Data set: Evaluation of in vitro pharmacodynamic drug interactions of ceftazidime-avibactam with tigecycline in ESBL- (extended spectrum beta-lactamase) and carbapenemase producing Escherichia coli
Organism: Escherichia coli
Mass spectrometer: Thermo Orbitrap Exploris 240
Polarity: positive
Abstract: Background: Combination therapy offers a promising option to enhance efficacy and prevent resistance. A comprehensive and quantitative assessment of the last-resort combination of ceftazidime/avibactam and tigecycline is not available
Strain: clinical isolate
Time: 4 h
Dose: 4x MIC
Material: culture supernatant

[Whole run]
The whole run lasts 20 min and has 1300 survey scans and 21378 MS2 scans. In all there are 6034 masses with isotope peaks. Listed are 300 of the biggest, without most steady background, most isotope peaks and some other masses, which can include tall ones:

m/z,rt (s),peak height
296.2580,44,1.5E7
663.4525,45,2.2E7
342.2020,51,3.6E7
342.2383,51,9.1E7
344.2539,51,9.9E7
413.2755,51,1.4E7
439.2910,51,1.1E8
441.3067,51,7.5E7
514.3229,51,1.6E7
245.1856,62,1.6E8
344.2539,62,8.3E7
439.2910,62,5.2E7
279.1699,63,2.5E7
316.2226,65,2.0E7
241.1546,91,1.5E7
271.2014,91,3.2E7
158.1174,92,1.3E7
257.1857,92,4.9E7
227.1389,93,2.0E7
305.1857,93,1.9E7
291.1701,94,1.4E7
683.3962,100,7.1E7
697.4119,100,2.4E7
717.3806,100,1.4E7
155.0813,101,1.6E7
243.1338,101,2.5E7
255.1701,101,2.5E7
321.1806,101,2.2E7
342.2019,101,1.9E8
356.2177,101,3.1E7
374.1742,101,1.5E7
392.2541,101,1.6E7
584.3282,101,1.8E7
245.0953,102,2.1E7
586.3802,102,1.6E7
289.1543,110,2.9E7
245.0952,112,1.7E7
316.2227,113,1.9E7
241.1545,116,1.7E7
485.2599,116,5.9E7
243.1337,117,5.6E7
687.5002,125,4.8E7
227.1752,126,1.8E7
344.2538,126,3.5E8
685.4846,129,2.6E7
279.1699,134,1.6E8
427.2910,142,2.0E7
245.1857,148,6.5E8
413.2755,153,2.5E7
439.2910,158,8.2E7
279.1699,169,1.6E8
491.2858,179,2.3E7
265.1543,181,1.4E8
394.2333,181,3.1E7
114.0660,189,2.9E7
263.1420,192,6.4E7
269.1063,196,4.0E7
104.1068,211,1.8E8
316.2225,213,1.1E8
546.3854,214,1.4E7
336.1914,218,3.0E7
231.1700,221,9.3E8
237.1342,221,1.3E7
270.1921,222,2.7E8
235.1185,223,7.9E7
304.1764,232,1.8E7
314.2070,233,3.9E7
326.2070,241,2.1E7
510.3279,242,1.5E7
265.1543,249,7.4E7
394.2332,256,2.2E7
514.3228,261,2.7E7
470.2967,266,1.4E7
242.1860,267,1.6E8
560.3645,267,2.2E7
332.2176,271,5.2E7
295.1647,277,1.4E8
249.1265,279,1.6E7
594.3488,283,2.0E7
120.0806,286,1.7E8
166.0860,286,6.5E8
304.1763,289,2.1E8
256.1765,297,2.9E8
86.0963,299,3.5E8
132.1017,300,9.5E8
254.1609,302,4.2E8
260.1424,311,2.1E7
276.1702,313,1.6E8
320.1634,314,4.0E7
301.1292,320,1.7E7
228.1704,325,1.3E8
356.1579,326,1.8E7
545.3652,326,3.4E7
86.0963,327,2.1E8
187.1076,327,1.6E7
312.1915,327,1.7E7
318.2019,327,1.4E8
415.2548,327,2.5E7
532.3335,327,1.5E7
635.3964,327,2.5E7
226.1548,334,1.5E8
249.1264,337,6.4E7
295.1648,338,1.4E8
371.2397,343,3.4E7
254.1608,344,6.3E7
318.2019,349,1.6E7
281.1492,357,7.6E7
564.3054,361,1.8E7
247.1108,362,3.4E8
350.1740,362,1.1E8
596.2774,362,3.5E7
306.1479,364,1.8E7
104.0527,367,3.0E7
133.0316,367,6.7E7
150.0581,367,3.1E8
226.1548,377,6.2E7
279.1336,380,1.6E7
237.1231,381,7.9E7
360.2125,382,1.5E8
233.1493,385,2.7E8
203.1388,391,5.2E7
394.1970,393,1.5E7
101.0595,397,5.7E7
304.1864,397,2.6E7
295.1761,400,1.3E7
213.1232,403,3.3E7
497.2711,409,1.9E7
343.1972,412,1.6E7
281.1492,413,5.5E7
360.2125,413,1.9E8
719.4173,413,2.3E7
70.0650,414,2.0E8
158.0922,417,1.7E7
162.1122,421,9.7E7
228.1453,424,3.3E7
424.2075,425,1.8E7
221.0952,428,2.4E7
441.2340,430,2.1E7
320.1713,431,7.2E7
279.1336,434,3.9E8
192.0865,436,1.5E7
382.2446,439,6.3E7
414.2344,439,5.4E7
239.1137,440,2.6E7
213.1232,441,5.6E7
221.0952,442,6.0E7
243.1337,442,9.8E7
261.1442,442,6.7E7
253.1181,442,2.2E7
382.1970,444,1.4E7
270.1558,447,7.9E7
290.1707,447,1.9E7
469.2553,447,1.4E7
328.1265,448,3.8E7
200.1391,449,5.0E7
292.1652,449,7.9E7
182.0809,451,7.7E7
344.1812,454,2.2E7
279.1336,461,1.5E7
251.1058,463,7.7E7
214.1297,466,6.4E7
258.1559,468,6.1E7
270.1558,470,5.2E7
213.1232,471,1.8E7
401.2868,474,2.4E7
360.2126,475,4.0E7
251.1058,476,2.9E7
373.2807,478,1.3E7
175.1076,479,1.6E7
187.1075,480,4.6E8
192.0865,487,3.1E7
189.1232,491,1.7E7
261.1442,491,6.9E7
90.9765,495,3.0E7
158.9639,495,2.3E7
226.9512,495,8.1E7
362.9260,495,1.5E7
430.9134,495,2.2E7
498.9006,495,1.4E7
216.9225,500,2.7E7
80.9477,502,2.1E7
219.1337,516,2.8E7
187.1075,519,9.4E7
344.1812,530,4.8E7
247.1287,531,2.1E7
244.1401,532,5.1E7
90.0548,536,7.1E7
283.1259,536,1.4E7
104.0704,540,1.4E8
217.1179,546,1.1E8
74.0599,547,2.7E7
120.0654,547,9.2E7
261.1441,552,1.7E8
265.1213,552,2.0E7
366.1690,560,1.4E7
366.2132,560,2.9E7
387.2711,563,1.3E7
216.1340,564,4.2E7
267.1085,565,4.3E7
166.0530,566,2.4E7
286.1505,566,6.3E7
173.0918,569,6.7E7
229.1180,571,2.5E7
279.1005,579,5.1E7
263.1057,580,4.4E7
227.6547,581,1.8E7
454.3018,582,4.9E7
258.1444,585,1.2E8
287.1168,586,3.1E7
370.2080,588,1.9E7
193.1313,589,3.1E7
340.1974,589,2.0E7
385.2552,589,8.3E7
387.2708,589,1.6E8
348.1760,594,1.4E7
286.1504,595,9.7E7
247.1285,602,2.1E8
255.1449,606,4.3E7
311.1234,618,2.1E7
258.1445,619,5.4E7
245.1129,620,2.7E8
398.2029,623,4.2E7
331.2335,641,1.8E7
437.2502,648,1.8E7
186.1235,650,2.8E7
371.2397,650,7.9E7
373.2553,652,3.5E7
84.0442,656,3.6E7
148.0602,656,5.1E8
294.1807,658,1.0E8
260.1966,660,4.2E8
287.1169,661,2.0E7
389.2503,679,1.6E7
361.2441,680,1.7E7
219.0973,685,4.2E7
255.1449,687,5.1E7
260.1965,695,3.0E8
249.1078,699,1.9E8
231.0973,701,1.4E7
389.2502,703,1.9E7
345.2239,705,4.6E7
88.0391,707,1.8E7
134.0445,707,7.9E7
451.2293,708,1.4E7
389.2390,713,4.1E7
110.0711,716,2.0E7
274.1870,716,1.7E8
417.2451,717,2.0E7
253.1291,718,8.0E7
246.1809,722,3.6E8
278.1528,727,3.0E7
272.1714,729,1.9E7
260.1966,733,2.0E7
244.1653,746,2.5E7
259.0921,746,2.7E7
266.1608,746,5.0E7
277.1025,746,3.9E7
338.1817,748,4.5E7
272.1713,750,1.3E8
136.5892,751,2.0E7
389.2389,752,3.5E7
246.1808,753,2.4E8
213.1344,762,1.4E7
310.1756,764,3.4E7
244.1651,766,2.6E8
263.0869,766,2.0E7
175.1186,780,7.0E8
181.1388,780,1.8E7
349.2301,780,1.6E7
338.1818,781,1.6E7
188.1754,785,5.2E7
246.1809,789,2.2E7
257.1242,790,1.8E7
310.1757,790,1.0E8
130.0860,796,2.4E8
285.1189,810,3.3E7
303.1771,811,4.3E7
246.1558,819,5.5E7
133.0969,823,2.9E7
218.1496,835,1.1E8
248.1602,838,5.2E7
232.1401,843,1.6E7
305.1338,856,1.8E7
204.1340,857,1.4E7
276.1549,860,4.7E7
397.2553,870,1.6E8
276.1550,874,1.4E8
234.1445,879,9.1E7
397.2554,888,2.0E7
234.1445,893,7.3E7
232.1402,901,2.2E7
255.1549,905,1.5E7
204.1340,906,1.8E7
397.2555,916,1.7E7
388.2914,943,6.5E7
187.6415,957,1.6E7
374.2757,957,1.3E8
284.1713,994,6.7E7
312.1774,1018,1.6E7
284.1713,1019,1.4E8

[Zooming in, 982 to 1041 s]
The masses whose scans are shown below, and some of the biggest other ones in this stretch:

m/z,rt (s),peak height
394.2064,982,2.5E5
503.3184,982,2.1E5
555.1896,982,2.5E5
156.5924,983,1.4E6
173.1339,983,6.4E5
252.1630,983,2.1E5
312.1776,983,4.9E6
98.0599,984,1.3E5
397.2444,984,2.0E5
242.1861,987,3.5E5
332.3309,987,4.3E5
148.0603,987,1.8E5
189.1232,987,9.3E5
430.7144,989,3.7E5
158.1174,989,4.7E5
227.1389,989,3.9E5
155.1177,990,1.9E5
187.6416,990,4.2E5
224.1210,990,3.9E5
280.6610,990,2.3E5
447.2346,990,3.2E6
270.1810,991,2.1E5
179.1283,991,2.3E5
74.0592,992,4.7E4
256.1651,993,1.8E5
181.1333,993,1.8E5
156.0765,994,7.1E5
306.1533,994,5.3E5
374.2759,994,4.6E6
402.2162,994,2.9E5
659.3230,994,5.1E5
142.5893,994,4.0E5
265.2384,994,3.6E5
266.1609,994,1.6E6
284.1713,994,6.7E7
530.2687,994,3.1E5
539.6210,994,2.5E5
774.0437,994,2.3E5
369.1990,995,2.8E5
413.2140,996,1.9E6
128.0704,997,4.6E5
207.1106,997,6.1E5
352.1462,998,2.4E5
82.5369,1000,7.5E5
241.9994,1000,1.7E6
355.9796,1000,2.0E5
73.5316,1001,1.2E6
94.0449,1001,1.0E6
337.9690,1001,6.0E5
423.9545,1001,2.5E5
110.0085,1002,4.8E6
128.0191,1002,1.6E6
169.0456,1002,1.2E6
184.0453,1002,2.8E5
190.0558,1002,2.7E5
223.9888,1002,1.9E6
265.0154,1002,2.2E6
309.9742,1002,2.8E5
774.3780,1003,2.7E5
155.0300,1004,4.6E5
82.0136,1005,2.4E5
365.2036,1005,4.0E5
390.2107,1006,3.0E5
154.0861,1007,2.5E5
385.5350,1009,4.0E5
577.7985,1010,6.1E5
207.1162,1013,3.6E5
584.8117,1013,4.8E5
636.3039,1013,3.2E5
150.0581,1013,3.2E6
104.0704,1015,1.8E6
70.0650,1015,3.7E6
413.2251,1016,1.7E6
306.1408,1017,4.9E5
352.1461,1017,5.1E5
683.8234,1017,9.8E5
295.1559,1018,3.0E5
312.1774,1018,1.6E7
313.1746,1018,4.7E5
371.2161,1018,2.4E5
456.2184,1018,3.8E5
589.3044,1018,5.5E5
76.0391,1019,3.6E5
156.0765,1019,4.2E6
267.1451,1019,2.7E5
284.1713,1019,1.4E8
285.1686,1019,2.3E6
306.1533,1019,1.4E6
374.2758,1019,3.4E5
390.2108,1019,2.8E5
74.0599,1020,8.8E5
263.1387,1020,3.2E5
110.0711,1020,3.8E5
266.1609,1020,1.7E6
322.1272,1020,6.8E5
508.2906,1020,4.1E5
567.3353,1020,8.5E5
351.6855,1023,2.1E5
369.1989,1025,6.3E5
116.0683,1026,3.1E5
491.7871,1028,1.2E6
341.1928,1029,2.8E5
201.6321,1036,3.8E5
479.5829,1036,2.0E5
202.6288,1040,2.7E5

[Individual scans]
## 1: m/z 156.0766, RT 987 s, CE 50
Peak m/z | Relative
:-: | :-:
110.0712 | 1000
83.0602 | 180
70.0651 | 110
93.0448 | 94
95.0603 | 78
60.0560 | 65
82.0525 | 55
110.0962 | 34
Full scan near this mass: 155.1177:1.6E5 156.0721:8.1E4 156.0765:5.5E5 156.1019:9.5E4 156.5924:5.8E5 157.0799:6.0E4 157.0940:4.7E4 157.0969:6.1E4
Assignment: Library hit: histidine; C6H9N3O2; [M+H]+; NC(Cc1cnc[nH]1)C(=O)O.
Peak formulas, by exact mass: m/z 110.0712 C5H8N3+ histidine immonium; m/z 95.0603 C5H7N2+ loss of CH3NO2; m/z 93.0448 C5H5N2+ loss of CH5NO2; m/z 83.0602 C4H7N2+ (piece *Cc1cnc[nH]1)

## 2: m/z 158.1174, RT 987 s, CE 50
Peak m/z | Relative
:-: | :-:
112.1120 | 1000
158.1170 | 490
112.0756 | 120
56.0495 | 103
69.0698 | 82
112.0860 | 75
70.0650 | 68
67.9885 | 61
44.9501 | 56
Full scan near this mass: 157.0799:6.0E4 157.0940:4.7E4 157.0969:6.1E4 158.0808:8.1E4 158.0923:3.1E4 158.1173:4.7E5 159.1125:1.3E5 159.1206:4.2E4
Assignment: Likely formula C8H15NO2 ([M+H]+, ion C8H16NO2+). Class: Carboxylic acids and derivatives.
Peak formulas, by exact mass: m/z 158.1170 precursor; m/z 112.1120 C7H14N+ loss of CH2O2; m/z 112.0756 C6H10NO+ loss of C2H6O; m/z 70.0650 C4H8N+ loss of C4H8O2; m/z 69.0698 C5H9+ loss of C3H7NO2; m/z 56.0495 C3H6N+
Candidates for C8H15NO2 [M+H]+, with the chance of each: 2-(ethenylamino)-4-methylpentanoic acid, C=CNC(CC(C)C)C(=O)O: 0.18; 2-methyl-4-(2-methylpropyl)-1,3-oxazolidin-5-one, CC(C)CC1NC(C)OC1=O: 0.09; 2-(pentylideneamino)propanoic acid, CCCCC=NC(C)C(=O)O: 0.06; C=CNC(C(=O)O)C(C)CC (in silico): 0.05; none of these: 0.62

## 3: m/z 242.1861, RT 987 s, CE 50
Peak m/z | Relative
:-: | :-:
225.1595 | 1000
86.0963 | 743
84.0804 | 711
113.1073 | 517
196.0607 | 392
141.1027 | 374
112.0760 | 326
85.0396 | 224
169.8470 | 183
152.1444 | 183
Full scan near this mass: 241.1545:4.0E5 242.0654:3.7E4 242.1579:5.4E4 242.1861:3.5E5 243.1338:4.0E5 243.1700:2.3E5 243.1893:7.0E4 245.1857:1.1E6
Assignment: Ion formula C12H24N3O2+; adduct and structure open.
Peak formulas, by exact mass: m/z 225.1595 C12H21N2O2+ loss of NH3; m/z 141.1027 C7H13N2O+; m/z 113.1073 C6H13N2+; m/z 112.0760 C6H10NO+; m/z 86.0963 C5H12N+; m/z 85.0396 C3H5N2O+; m/z 84.0804 C5H10N+

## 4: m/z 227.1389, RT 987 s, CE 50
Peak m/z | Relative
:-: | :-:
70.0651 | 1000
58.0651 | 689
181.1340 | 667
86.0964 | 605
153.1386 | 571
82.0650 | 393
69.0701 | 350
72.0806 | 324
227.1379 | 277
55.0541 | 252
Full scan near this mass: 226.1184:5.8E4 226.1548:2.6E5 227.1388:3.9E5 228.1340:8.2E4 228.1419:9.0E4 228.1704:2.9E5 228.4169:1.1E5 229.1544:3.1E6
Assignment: Likely formula C11H18N2O3 ([M+H]+, ion C11H19N2O3+).
Peak formulas, by exact mass: m/z 227.1379 precursor; m/z 181.1340 C10H17N2O+ loss of CH2O2; m/z 153.1386 C9H17N2+ loss of C2H2O3; m/z 86.0964 C5H12N+; m/z 82.0650 C5H8N+; m/z 72.0806 C4H10N+; m/z 70.0651 C4H8N+; m/z 69.0701 C5H9+; m/z 58.0651 C3H8N+; m/z 55.0541 C4H7+
Candidates for C11H18N2O3 [M+H]+, with the chance of each: cyclo(L-Leu-L-4-Hyp), CC(C)CC1NC(=O)C2CC(O)CN2C1=O: 0.12; CC(C)CC1NC(=O)C2C(O)CCN2C1=O: 0.10; CCC(C)C1NC(=O)C2C(O)CCN2C1=O: 0.07; CCC(C)C1NC(=O)C2CCC(O)N2C1=O: 0.04; Staphyloamide A, CCC(C)C1NC(=O)C2(O)CCCN2C1=O: 0.04; none of these: 0.63

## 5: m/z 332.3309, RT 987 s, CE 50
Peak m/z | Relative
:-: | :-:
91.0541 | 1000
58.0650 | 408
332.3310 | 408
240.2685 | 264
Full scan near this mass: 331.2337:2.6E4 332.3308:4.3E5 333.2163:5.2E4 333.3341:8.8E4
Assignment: Ion formula C23H42N+; adduct and structure open. Class: Benzene and substituted derivatives.
Peak formulas, by exact mass: m/z 332.3310 precursor; m/z 240.2685 C16H34N+ loss of C7H8; m/z 91.0541 C7H7+; m/z 58.0650 C3H8N+

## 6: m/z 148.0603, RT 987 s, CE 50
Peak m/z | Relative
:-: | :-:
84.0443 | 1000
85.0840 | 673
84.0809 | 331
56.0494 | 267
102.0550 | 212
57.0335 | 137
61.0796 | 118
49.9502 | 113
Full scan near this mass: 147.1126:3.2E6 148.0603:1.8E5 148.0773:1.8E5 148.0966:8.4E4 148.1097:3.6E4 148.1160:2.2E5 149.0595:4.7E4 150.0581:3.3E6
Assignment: Ion formula C5H10NO4+; adduct and structure open. Class: Carboxylic acids and derivatives. Possibly formed in the source.
Peak formulas, by exact mass: m/z 102.0550 C4H8NO2+ loss of CH2O2; m/z 84.0443 C4H6NO+ loss of CH2O2 + H2O; m/z 57.0335 C3H5O+ loss of C2H5NO3; m/z 56.0494 C3H6N+ loss of C2H4O4

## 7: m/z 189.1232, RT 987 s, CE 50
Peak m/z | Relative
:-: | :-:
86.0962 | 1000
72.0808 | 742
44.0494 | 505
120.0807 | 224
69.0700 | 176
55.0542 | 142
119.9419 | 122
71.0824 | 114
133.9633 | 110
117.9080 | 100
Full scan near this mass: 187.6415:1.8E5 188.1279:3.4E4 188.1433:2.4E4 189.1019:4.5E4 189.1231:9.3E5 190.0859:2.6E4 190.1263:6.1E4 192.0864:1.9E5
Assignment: Ion formula C8H17N2O3+; adduct and structure open. Class: Carboxylic acids and derivatives. Possibly formed in the source.
Peak formulas, by exact mass: m/z 86.0962 C5H12N+; m/z 72.0808 C4H10N+; m/z 69.0700 C5H9+; m/z 55.0542 C4H7+; m/z 44.0494 C2H6N+

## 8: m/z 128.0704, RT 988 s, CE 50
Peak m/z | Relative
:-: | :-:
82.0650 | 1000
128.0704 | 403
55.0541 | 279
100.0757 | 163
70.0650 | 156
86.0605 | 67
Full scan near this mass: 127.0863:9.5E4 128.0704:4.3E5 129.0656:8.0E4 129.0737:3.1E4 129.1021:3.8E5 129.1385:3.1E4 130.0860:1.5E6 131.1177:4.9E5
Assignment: Ion formula C6H10NO2+; adduct and structure open.
Peak formulas, by exact mass: m/z 128.0704 precursor; m/z 100.0757 C5H10NO+ loss of CO; m/z 86.0605 C4H8NO+ loss of C2H2O; m/z 82.0650 C5H8N+ loss of CH2O2; m/z 70.0650 C4H8N+ loss of C2H2O2; m/z 55.0541 C4H7+ loss of C2H3NO2
Candidates, with the chance of each: O=C(O)C1=NCCCC1 as [M+H]+: 0.31; Isoguvacine, O=C(O)C1=CCNCC1 as [M+H]+: 0.07; O=C(O)C1CCC(O)CN1 as [M+H-H2O]+: 0.04; 4-Methylene-proline, C=C1CNC(C(=O)O)C1 as [M+H]+: 0.04; none of these: 0.54

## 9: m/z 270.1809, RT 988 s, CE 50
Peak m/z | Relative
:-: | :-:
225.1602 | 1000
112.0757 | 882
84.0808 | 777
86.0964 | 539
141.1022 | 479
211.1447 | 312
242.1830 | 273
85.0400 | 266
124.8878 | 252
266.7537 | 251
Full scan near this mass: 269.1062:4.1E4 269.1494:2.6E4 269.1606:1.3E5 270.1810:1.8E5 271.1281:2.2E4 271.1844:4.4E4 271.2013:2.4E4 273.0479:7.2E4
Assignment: Ion formula C13H24N3O3+; adduct and structure open.
Peak formulas, by exact mass: m/z 225.1602 C12H21N2O2+ loss of CH3NO; m/z 211.1447 C11H19N2O2+ loss of C2H5NO; m/z 141.1022 C7H13N2O+; m/z 112.0757 C6H10NO+; m/z 86.0964 C5H12N+; m/z 85.0400 C3H5N2O+; m/z 84.0808 C5H10N+

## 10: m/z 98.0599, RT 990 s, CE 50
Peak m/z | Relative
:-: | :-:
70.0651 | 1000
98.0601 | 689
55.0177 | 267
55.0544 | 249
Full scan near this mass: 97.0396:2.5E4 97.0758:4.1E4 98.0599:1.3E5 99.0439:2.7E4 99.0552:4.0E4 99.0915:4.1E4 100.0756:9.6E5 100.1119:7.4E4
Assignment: Ion formula C5H8NO+; adduct and structure open.
Peak formulas, by exact mass: m/z 98.0601 precursor; m/z 70.0651 C4H8N+ loss of CO; m/z 55.0544 C4H7+ loss of HNCO; m/z 55.0177 C3H3O+ loss of C2H5N

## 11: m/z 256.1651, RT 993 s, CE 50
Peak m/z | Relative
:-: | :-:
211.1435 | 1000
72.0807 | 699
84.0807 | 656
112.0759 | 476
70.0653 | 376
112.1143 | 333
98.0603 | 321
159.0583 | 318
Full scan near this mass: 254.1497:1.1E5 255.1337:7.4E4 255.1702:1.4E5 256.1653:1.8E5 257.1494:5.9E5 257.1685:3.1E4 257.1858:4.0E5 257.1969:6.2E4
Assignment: Ion formula probably C12H22N3O3+.
Peak formulas, by exact mass: m/z 211.1435 C11H19N2O2+ loss of CH3NO; m/z 112.0759 C6H10NO+; m/z 98.0603 C5H8NO+; m/z 84.0807 C5H10N+; m/z 72.0807 C4H10N+; m/z 70.0653 C4H8N+

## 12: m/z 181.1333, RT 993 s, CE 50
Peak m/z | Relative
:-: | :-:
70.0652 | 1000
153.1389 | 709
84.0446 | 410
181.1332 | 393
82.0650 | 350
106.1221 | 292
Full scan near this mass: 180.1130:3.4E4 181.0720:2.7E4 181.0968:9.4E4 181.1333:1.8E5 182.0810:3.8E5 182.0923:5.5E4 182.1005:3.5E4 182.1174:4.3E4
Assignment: Ion formula C10H17N2O+; adduct and structure open.
Peak formulas, by exact mass: m/z 181.1332 precursor; m/z 153.1389 C9H17N2+ loss of CO; m/z 84.0446 C4H6NO+ loss of C6H11N; m/z 82.0650 C5H8N+ loss of C5H9NO; m/z 70.0652 C4H8N+

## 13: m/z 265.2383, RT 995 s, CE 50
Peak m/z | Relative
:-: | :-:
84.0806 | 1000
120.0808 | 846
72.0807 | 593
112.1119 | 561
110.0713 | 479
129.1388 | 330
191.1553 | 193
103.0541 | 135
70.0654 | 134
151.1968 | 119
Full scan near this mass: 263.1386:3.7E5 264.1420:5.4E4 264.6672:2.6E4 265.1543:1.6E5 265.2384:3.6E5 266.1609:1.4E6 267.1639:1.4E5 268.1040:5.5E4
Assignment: Likely formula C15H28N4 ([M+H]+, ion C15H29N4+). Class: Pyridines and derivatives.
Peak formulas, by exact mass: m/z 129.1388 C7H17N2+; m/z 120.0808 C8H10N+; m/z 112.1119 C7H14N+; m/z 110.0713 C5H8N3+; m/z 103.0541 C8H7+; m/z 84.0806 C5H10N+; m/z 72.0807 C4H10N+; m/z 70.0654 C4H8N+
Candidates for C15H28N4 [M+H]+, with the chance of each: NCCCNCCCCNCCCc1cccnc1 (in silico): 0.19; NCCCNCCCCNCc1ccc(CN)cc1: 0.03; none of these: 0.78

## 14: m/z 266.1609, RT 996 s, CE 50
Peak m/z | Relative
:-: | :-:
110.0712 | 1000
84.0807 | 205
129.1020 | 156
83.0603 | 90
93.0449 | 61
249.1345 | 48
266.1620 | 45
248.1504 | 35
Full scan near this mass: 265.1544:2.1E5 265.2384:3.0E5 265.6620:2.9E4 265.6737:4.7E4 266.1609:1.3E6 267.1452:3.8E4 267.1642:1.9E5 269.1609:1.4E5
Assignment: Ion formula C12H20N5O2+; adduct and structure open. Class: Carboxylic acids and derivatives.
Peak formulas, by exact mass: m/z 266.1620 precursor; m/z 249.1345 C12H17N4O2+ loss of NH3; m/z 129.1020 C6H13N2O+; m/z 110.0712 C5H8N3+; m/z 93.0449 C5H5N2+; m/z 84.0807 C5H10N+; m/z 83.0603 C4H7N2+

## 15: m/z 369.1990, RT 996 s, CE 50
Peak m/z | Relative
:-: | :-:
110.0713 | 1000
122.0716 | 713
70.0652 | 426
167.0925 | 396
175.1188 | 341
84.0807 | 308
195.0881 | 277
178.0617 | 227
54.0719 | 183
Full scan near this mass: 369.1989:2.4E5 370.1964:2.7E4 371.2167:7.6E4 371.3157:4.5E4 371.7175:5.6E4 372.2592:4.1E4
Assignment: Ion formula C14H25N8O4+; adduct and structure open. Class: Polypeptides.
Peak formulas, by exact mass: m/z 195.0881 C8H11N4O2+; m/z 178.0617 C8H8N3O2+; m/z 175.1188 C6H15N4O2+; m/z 167.0925 C7H11N4O+; m/z 122.0716 C6H8N3+; m/z 110.0713 C5H8N3+; m/z 84.0807 C5H10N+; m/z 70.0652 C4H8N+

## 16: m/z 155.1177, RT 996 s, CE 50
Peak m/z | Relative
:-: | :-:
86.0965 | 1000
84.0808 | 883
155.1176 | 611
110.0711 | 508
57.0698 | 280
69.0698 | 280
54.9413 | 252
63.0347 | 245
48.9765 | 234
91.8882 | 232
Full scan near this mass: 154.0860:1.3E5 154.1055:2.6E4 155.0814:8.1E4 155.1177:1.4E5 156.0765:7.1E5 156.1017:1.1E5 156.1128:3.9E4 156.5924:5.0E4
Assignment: Ion formula C8H15N2O+; adduct and structure open.
Peak formulas, by exact mass: m/z 155.1176 precursor; m/z 86.0965 C5H12N+ loss of C3H3NO; m/z 84.0808 C5H10N+ loss of C3H5NO; m/z 69.0698 C5H9+ loss of C3H6N2O; m/z 57.0698 C4H9+ loss of C4H6N2O

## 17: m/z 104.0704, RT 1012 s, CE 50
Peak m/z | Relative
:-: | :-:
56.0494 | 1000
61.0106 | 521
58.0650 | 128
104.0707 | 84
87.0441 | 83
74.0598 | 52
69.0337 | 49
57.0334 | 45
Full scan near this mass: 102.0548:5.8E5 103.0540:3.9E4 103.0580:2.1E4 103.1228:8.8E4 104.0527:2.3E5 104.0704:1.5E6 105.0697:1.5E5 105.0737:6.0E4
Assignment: Likely formula C4H9NO2 ([M+H]+, ion C4H10NO2+).
Peak formulas, by exact mass: m/z 104.0707 precursor; m/z 87.0441 C4H7O2+ loss of NH3; m/z 74.0598 C3H8NO+ loss of CH2O; m/z 69.0337 C4H5O+ loss of H2O + NH3; m/z 58.0650 C3H8N+ loss of CH2O2; m/z 57.0334 C3H5O+ loss of CH5NO; m/z 56.0494 C3H6N+ loss of CH4O2
Candidates for C4H9NO2 [M+H]+, with the chance of each: (3-aminooxetan-3-yl)methanol, NC1(CO)COC1: 0.11; none of these: 0.89

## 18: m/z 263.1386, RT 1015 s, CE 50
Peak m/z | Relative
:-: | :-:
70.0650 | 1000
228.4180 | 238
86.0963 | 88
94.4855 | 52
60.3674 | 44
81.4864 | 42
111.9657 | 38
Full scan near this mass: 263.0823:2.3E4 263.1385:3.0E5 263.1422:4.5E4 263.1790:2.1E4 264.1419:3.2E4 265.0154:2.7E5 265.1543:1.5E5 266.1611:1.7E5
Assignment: Ion formula probably C14H19N2O3+.
Peak formulas, by exact mass: m/z 86.0963 C5H12N+; m/z 70.0650 C4H8N+
Candidates for C14H18N2O3 [M+H]+, with the chance of each: Prolylyphenylalanine, O=C(O)C(Cc1ccccc1)NC(=O)C1CCCN1: 0.29; none of these: 0.71

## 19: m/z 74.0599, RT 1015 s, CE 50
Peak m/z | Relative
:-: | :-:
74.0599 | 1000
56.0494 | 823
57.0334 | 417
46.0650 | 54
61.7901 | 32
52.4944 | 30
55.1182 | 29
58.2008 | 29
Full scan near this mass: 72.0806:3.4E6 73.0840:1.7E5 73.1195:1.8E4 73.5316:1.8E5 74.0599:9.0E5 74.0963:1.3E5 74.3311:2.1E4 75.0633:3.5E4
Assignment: Likely formula C3H7NO ([M+H]+, ion C3H8NO+).
Peak formulas, by exact mass: m/z 74.0599 precursor; m/z 57.0334 C3H5O+ loss of NH3; m/z 56.0494 C3H6N+ loss of H2O; m/z 46.0650 C2H8N+ loss of CO
Candidates for C3H7NO [M+H]+, with the chance of each: Aminoacetone, CC(=O)CN: 0.39; Propanamide, CCC(N)=O: 0.09; 2-aminoprop-2-en-1-ol, C=C(N)CO: 0.03; none of these: 0.49

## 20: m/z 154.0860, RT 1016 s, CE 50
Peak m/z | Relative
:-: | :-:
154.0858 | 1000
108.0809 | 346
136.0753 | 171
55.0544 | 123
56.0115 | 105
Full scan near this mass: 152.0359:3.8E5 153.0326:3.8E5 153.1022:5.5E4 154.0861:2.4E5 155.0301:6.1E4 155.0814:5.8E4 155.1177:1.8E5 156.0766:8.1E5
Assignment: Likely formula C8H11NO2 ([M+H]+, ion C8H12NO2+).
Peak formulas, by exact mass: m/z 154.0858 precursor; m/z 136.0753 C8H10NO+ loss of H2O; m/z 108.0809 C7H10N+ loss of CH2O2; m/z 55.0544 C4H7+ loss of C4H5NO2
Candidates for C8H11NO2 [M+H]+, with the chance of each: 2-(hydroxymethyl)-3,5-dimethyl-3H-pyridin-4-one, CC1=CN=C(CO)C(C)C1=O: 0.07; 3-amino-5-hydroxy-5-prop-2-enylcyclopent-2-en-1-one, C=CCC1(O)CC(N)=CC1=O: 0.03; none of these: 0.90

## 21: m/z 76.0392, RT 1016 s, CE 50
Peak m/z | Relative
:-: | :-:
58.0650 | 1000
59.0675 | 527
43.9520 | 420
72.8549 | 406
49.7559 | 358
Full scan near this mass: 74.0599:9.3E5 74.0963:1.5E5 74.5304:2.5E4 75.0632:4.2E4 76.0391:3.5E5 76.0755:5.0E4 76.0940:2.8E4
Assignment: Ion formula probably C2H6NO2+. Some main peaks are unassigned, so the spectrum may be mixed.

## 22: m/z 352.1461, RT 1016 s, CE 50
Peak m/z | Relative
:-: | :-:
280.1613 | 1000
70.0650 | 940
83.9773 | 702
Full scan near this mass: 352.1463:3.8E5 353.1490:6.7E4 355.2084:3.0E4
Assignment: Ion formula probably C17H20F2N3O3+.
Peak formulas, by exact mass: m/z 280.1613 C15H20F2N3+ loss of C2O3; m/z 70.0650 C4H8N+

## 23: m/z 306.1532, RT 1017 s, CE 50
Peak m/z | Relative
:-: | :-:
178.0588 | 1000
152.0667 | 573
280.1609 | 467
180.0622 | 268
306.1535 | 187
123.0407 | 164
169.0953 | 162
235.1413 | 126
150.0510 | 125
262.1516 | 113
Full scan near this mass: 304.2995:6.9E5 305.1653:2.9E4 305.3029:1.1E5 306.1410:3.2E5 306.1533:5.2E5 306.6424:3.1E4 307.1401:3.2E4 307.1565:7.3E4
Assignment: Likely formula C12H21N5O3 ([M+Na]+, ion C12H21N5NaO3+).
Peak formulas, by exact mass: m/z 306.1535 precursor; m/z 235.1413 C11H20N2NaO2+ loss of CHN3O; m/z 178.0588 C6H9N3NaO2+; m/z 169.0953 C6H14N2NaO2+; m/z 123.0407 C5H8NaO2+
Candidates for C12H21N5O3 [M+Na]+, with the chance of each: lysylhistidine, NCCCCC(N)C(=O)NC(Cc1cnc[nH]1)C(=O)O: 0.28; Histidinyl-Lysine, NCCCCC(NC(=O)C(N)Cc1c[nH]cn1)C(=O)O: 0.06; none of these: 0.66

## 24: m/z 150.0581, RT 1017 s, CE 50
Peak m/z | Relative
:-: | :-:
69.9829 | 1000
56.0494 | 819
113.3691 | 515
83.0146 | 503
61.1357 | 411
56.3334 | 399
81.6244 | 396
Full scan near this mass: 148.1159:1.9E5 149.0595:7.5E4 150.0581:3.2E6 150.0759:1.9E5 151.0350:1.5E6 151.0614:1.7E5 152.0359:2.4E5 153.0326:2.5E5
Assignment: Likely formula C5H11NO2S ([M+H]+, ion C5H12NO2S+). Some main peaks are unassigned, so the spectrum may be mixed.

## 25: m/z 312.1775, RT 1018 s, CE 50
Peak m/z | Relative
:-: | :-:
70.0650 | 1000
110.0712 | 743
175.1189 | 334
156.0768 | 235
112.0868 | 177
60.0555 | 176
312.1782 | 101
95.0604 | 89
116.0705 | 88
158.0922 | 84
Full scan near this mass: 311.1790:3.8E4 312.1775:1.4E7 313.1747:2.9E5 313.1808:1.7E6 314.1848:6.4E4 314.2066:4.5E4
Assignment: [M+H]+ of C12H21N7O3; a weak lead is arginylhistidine, N=C(N)NCCCC(N)C(=O)NC(Cc1cnc[nH]1)C(=O)O or something close to it.
Peak formulas, by exact mass: m/z 312.1782 precursor; m/z 175.1189 C6H15N4O2+; m/z 158.0922 C6H12N3O2+; m/z 156.0768 C6H10N3O2+; m/z 116.0705 C5H10NO2+; m/z 112.0868 C5H10N3+; m/z 110.0712 C5H8N3+; m/z 95.0604 C5H7N2+; m/z 70.0650 C4H8N+
Candidates for C12H21N7O3 [M+H]+, with the chance of each: arginylhistidine, N=C(N)NCCCC(N)C(=O)NC(Cc1cnc[nH]1)C(=O)O: 0.32; histidylarginine, NC(N)=NCCCC(NC(=O)C(N)Cc1cnc[nH]1)C(=O)O: 0.05; none of these: 0.63

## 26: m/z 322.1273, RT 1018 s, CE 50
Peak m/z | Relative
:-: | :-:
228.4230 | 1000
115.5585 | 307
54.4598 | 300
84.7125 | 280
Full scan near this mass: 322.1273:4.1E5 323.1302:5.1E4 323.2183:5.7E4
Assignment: Comes out with scan 23, and together they fit one molecule, C12H21N5O3, as [M+Na]+ there and [M+K]+ here. The ion is then C12H21KN5O3+.

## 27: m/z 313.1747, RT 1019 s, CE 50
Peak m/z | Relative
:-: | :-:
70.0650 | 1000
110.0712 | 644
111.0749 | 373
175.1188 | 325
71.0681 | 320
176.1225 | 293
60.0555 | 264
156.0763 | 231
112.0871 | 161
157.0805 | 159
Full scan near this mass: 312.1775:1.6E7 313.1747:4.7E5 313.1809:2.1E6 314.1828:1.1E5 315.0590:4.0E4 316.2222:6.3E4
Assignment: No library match. No formula scored well. Low-mass fragments fit 112.0871 C5H10N3+, 110.0712 C5H8N3+, 70.0650 C4H8N+. Often a marker: 110.0712 (histidine immonium), 70.0650 (proline immonium); isomers are possible. The spectrum may be mixed.

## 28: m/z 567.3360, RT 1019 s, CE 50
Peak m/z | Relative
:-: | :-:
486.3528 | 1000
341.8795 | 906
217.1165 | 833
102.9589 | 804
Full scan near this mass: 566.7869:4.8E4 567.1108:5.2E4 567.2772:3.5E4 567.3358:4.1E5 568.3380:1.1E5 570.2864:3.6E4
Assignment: Ion formula probably C24H43N10O6+. Another ion of the same compound would help confirm this.

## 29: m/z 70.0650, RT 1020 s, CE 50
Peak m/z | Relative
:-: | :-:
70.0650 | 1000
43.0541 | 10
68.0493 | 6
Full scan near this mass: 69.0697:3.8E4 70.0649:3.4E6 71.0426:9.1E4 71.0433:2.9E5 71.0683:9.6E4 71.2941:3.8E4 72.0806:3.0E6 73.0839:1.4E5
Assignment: Ion formula C4H8N+; adduct and structure open.
Peak formulas, by exact mass: m/z 70.0650 precursor; m/z 43.0541 C3H7+ loss of HCN

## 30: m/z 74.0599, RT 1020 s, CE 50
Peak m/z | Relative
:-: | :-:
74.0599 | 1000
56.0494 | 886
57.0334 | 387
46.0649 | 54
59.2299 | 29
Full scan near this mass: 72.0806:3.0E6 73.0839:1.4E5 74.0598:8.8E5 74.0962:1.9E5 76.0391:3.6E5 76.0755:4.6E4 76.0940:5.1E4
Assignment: Likely formula C3H7NO ([M+H]+, ion C3H8NO+).
Peak formulas, by exact mass: m/z 74.0599 precursor; m/z 57.0334 C3H5O+ loss of NH3; m/z 56.0494 C3H6N+ loss of H2O; m/z 46.0649 C2H8N+ loss of CO
Candidates for C3H7NO [M+H]+, with the chance of each: Aminoacetone, CC(=O)CN: 0.39; Propanamide, CCC(N)=O: 0.09; 2-aminoprop-2-en-1-ol, C=C(N)CO: 0.03; none of these: 0.49

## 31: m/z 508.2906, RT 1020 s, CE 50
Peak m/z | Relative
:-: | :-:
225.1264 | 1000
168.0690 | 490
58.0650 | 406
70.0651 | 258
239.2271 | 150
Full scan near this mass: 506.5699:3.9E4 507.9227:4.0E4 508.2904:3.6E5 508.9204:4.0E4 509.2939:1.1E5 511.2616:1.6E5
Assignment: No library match. No formula scored well. Low-mass fragments fit 70.0651 C4H8N+, 58.0650 C3H8N+. Often a marker: 70.0651 (proline immonium); isomers are possible.

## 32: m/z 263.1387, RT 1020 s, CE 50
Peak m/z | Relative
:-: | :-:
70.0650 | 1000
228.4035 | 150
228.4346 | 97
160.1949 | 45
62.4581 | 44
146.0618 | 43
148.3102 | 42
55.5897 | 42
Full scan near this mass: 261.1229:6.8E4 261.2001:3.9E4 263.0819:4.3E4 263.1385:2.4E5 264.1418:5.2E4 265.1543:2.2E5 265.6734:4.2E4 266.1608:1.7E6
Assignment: Ion formula probably C14H19N2O3+.
Peak formulas, by exact mass: m/z 70.0650 C4H8N+
Candidates for C14H18N2O3 [M+H]+, with the chance of each: Prolylyphenylalanine, O=C(O)C(Cc1ccccc1)NC(=O)C1CCCN1: 0.29; none of these: 0.71

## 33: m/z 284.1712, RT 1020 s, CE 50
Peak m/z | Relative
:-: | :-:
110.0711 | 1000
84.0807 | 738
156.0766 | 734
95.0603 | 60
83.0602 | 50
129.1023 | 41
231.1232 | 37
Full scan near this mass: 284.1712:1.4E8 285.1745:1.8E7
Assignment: Appears at about the same time as scan 23, and together they fit one molecule, C12H21N5O3, as [M+Na]+ there and [M+H]+ here. Likely lysylhistidine, NCCCCC(N)C(=O)NC(Cc1cnc[nH]1)C(=O)O or a close isomer (C12H21N5O3, [M+H]+). Class: Carboxylic acids and derivatives.
Peak formulas, by exact mass: m/z 156.0766 C6H10N3O2+; m/z 129.1023 C6H13N2O+; m/z 110.0711 C5H8N3+; m/z 95.0603 C5H7N2+; m/z 84.0807 C5H10N+; m/z 83.0602 C4H7N2+

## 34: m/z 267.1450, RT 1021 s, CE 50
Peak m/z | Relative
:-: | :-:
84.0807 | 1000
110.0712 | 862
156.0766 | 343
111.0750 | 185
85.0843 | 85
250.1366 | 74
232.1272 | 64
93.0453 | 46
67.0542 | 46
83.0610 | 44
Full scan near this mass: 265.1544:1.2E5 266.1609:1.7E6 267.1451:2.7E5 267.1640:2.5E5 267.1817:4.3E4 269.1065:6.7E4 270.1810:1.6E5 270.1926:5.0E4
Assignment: Likely formula C12H18N4O3 ([M+H]+, ion C12H19N4O3+). Class: Carboxylic acids and derivatives.
Peak formulas, by exact mass: m/z 156.0766 C6H10N3O2+; m/z 110.0712 C5H8N3+; m/z 93.0453 C5H5N2+; m/z 84.0807 C5H10N+; m/z 83.0610 C4H7N2+; m/z 67.0542 C5H7+
Candidates for C12H18N4O3 [M+H]+, with the chance of each: O=C(O)C(Cc1cnc[nH]1)NC(=O)C1CCCCN1 (in silico): 0.19; none of these: 0.81

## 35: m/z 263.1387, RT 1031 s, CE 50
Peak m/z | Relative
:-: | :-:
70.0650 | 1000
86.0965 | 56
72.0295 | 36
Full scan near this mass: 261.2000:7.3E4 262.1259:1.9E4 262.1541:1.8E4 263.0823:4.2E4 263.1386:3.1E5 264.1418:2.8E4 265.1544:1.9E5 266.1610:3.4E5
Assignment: Likely formula C14H18N2O3 ([M+H]+, ion C14H19N2O3+). A better scan would help confirm this.
Peak formulas, by exact mass: m/z 86.0965 C5H12N+; m/z 70.0650 C4H8N+

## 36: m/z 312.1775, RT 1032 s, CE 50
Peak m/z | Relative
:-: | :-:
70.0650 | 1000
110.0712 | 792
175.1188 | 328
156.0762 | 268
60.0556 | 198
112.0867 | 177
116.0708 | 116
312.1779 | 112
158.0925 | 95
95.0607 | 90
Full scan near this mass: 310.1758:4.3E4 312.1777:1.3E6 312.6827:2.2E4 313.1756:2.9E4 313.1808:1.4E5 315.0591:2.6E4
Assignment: [M+H]+ of C12H21N7O3; a weak lead is arginylhistidine, N=C(N)NCCCC(N)C(=O)NC(Cc1cnc[nH]1)C(=O)O or something close to it.
Peak formulas, by exact mass: m/z 312.1779 precursor; m/z 175.1188 C6H15N4O2+; m/z 158.0925 C6H12N3O2+; m/z 156.0762 C6H10N3O2+; m/z 116.0708 C5H10NO2+; m/z 112.0867 C5H10N3+; m/z 110.0712 C5H8N3+; m/z 95.0607 C5H7N2+; m/z 70.0650 C4H8N+
Candidates for C12H21N7O3 [M+H]+, with the chance of each: arginylhistidine, N=C(N)NCCCC(N)C(=O)NC(Cc1cnc[nH]1)C(=O)O: 0.32; histidylarginine, NC(N)=NCCCC(NC(=O)C(N)Cc1cnc[nH]1)C(=O)O: 0.05; none of these: 0.63

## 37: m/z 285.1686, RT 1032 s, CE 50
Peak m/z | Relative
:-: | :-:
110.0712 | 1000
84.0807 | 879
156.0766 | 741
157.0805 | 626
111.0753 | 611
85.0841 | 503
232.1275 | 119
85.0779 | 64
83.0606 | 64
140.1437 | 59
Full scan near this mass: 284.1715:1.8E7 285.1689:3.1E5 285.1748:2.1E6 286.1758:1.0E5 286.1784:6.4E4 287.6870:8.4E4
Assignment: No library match. No formula scored well. Low-mass fragments fit 156.0766 C6H10N3O2+, 140.1437 C9H18N+, 110.0712 C5H8N3+, 84.0807 C5H10N+, 83.0606 C4H7N2+. Often a marker: 110.0712 (histidine immonium), 84.0807 (lysine or pipecolate immonium); isomers are possible. The spectrum may be mixed.

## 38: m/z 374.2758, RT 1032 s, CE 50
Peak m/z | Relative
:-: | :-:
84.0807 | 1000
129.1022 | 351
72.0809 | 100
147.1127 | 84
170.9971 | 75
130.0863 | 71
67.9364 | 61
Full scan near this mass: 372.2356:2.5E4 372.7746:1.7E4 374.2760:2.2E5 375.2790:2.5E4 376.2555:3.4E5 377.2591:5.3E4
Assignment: [M+H]+ of C17H35N5O4; a weak lead is lysylvalyllysine, CC(C)C(NC(=O)C(N)CCCCN)C(=O)NC(CCCCN)C(=O)O or something close to it. Class: Polypeptides.
Peak formulas, by exact mass: m/z 147.1127 C6H15N2O2+; m/z 130.0863 C6H12NO2+; m/z 129.1022 C6H13N2O+; m/z 84.0807 C5H10N+; m/z 72.0809 C4H10N+

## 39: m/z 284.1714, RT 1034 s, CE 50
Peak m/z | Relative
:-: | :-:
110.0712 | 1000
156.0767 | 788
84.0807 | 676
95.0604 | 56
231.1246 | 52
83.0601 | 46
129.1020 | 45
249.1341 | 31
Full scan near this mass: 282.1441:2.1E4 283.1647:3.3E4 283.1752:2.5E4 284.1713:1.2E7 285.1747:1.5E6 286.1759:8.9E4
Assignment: This mass peaks at the same time as that of scan 23, and the two masses fit one molecule, C12H21N5O3, as [M+Na]+ there and [M+H]+ here. Likely lysylhistidine, NCCCCC(N)C(=O)NC(Cc1cnc[nH]1)C(=O)O or a close isomer (C12H21N5O3, [M+H]+).
Peak formulas, by exact mass: m/z 231.1246 C12H15N4O+ loss of 2 H2O + NH3; m/z 156.0767 C6H10N3O2+; m/z 129.1020 C6H13N2O+; m/z 110.0712 C5H8N3+; m/z 95.0604 C5H7N2+; m/z 84.0807 C5H10N+; m/z 83.0601 C4H7N2+

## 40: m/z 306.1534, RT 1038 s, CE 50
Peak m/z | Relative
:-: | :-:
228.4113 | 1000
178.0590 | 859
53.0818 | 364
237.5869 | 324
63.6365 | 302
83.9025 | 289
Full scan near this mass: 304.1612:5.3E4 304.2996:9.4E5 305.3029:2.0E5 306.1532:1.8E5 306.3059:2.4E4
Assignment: This mass peaks at the same time as that of scan 33, and the two masses fit one molecule, C12H21N5O3, as [M+H]+ there and [M+Na]+ here. The ion is then C12H21N5NaO3+.

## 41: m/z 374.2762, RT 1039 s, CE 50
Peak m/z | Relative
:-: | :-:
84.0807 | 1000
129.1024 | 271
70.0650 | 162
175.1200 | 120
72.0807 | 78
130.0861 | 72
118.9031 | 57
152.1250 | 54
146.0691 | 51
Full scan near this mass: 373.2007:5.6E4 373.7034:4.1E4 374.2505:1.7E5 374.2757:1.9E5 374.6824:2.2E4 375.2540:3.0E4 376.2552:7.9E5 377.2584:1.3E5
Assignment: Likely formula C17H35N5O4 ([M+H]+, ion C17H36N5O4+). The spectrum may be mixed.
Peak formulas, by exact mass: m/z 130.0861 C6H12NO2+; m/z 129.1024 C6H13N2O+; m/z 84.0807 C5H10N+; m/z 72.0807 C4H10N+; m/z 70.0650 C4H8N+
Candidates for C17H35N5O4 [M+H]+, with the chance of each: Lys-Lys-Val, CC(C)C(NC(=O)C(CCCCN)NC(=O)C(N)CCCCN)C(=O)O: 0.21; lysylvalyllysine, CC(C)C(NC(=O)C(N)CCCCN)C(=O)NC(CCCCN)C(=O)O: 0.09; none of these: 0.70

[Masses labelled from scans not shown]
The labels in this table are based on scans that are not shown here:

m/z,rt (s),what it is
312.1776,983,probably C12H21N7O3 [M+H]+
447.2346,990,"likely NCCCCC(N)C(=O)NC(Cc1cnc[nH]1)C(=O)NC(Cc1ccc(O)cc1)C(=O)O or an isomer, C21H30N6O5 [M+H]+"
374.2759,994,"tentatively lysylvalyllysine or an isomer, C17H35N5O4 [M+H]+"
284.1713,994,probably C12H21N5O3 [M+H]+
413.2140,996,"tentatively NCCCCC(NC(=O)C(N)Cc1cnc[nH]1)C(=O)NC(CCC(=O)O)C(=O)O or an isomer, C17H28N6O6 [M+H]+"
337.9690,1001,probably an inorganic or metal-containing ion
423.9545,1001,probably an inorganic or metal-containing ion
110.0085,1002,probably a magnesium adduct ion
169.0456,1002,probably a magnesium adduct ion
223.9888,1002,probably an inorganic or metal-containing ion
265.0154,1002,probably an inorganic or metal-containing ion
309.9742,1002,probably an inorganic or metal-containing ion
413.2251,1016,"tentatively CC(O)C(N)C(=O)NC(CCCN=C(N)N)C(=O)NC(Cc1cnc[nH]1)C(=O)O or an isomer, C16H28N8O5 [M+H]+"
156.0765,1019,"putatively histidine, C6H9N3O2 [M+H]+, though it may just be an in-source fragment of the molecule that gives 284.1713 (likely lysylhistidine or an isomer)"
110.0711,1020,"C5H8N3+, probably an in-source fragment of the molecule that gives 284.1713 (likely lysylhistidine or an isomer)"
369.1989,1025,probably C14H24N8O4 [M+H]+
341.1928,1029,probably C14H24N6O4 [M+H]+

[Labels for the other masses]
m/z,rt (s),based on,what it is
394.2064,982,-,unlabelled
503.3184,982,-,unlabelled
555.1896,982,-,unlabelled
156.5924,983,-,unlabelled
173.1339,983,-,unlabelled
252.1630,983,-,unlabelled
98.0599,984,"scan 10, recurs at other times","C5H8NO+ (perhaps background, or a peak's tail)"
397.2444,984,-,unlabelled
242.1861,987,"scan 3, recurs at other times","C12H24N3O2+ (perhaps background, or a peak's tail)"
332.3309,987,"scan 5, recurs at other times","C23H42N+ (perhaps background, or a peak's tail)"
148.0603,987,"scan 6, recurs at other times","C5H10NO4+ (perhaps background, or a peak's tail)"
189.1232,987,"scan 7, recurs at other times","C8H17N2O3+ (perhaps background, or a peak's tail)"
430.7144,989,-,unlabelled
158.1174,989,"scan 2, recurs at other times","probably C8H15NO2 [M+H]+ (perhaps background, or a peak's tail)"
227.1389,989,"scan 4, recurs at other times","probably C11H18N2O3 [M+H]+ (perhaps background, or a peak's tail)"
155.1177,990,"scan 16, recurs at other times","C8H15N2O+ (perhaps background, or a peak's tail)"
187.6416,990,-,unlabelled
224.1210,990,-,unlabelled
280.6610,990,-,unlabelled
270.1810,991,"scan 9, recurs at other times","C13H24N3O3+ (perhaps background, or a peak's tail)"
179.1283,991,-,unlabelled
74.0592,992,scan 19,probably C3H7NO [M+H]+
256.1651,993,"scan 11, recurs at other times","tentatively C12H22N3O3+ (perhaps background, or a peak's tail)"
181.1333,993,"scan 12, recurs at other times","C10H17N2O+ (perhaps background, or a peak's tail)"
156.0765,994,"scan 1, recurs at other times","putatively histidine, C6H9N3O2 [M+H]+ (perhaps background, or a peak's tail)"
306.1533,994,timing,probably [M+Na]+ of the molecule that gives 284.1713 (C12H21N5O3)
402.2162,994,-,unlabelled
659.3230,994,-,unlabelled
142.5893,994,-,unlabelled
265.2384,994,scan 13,probably C15H28N4 [M+H]+
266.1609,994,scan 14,C12H20N5O2+
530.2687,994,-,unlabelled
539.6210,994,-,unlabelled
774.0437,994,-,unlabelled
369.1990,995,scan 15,C14H25N8O4+
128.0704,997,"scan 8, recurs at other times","C6H10NO2+ (perhaps background, or a peak's tail)"
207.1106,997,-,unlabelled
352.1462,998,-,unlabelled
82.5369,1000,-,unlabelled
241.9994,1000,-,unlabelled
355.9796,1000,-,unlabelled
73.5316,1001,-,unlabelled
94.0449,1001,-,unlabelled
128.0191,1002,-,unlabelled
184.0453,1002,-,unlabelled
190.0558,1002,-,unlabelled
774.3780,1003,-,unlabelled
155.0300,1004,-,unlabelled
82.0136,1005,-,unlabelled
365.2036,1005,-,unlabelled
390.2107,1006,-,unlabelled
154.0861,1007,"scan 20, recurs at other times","probably C8H11NO2 [M+H]+ (perhaps background, or a peak's tail)"
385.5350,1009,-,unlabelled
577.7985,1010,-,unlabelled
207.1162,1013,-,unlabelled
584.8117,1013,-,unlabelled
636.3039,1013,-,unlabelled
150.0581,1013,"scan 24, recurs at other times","probably C5H11NO2S [M+H]+ (the spectrum may be mixed) (perhaps background, or a peak's tail)"
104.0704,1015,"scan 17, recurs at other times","probably C4H9NO2 [M+H]+ (perhaps background, or a peak's tail)"
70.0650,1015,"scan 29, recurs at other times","C4H8N+ (perhaps background, or a peak's tail)"
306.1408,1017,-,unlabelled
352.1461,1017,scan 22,tentatively C17H20F2N3O3+
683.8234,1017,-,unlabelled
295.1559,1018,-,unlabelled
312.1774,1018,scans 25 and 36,"tentatively arginylhistidine or an isomer, C12H21N7O3 [M+H]+"
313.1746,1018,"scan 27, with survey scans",probably an isotope peak of 312.1774
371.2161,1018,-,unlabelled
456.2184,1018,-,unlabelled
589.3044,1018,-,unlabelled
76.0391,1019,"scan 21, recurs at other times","tentatively C2H6NO2+ (the spectrum may be mixed) (perhaps background, or a peak's tail)"
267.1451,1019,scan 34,probably C12H18N4O3 [M+H]+
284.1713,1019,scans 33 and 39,"likely lysylhistidine or an isomer, C12H21N5O3 [M+H]+"
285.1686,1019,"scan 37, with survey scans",probably an isotope peak of 284.1713
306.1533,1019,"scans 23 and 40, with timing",probably [M+Na]+ of the molecule that gives 284.1713 (likely lysylhistidine or an isomer)
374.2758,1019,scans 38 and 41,"tentatively lysylvalyllysine or an isomer, C17H35N5O4 [M+H]+"
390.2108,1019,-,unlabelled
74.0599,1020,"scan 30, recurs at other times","probably C3H7NO [M+H]+ (perhaps background, or a peak's tail)"
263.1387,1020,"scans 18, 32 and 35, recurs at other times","probably C14H18N2O3 [M+H]+ (perhaps background, or a peak's tail)"
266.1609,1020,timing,probably [M+H-H2O]+ of the molecule that gives 284.1713 (likely lysylhistidine or an isomer)
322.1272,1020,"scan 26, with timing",probably [M+K]+ of the molecule that gives 284.1713 (likely lysylhistidine or an isomer)
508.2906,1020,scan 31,unlabelled
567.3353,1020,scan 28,tentatively C24H43N10O6+
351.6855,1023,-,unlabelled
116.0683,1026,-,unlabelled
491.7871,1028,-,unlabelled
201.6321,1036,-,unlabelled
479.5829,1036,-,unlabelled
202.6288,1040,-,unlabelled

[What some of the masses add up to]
- At 994 s, 2 masses probably come from one molecule, C12H21N5O3: 284.1713 [M+H]+ and 306.1533 [M+Na]+.
- At 1019 s, 5 masses probably come from one molecule, likely lysylhistidine or an isomer (C12H21N5O3): 284.1713 [M+H]+, 306.1533 [M+Na]+, 322.1272 [M+K]+, 266.1609 [M+H-H2O]+ and 110.0711 fragment.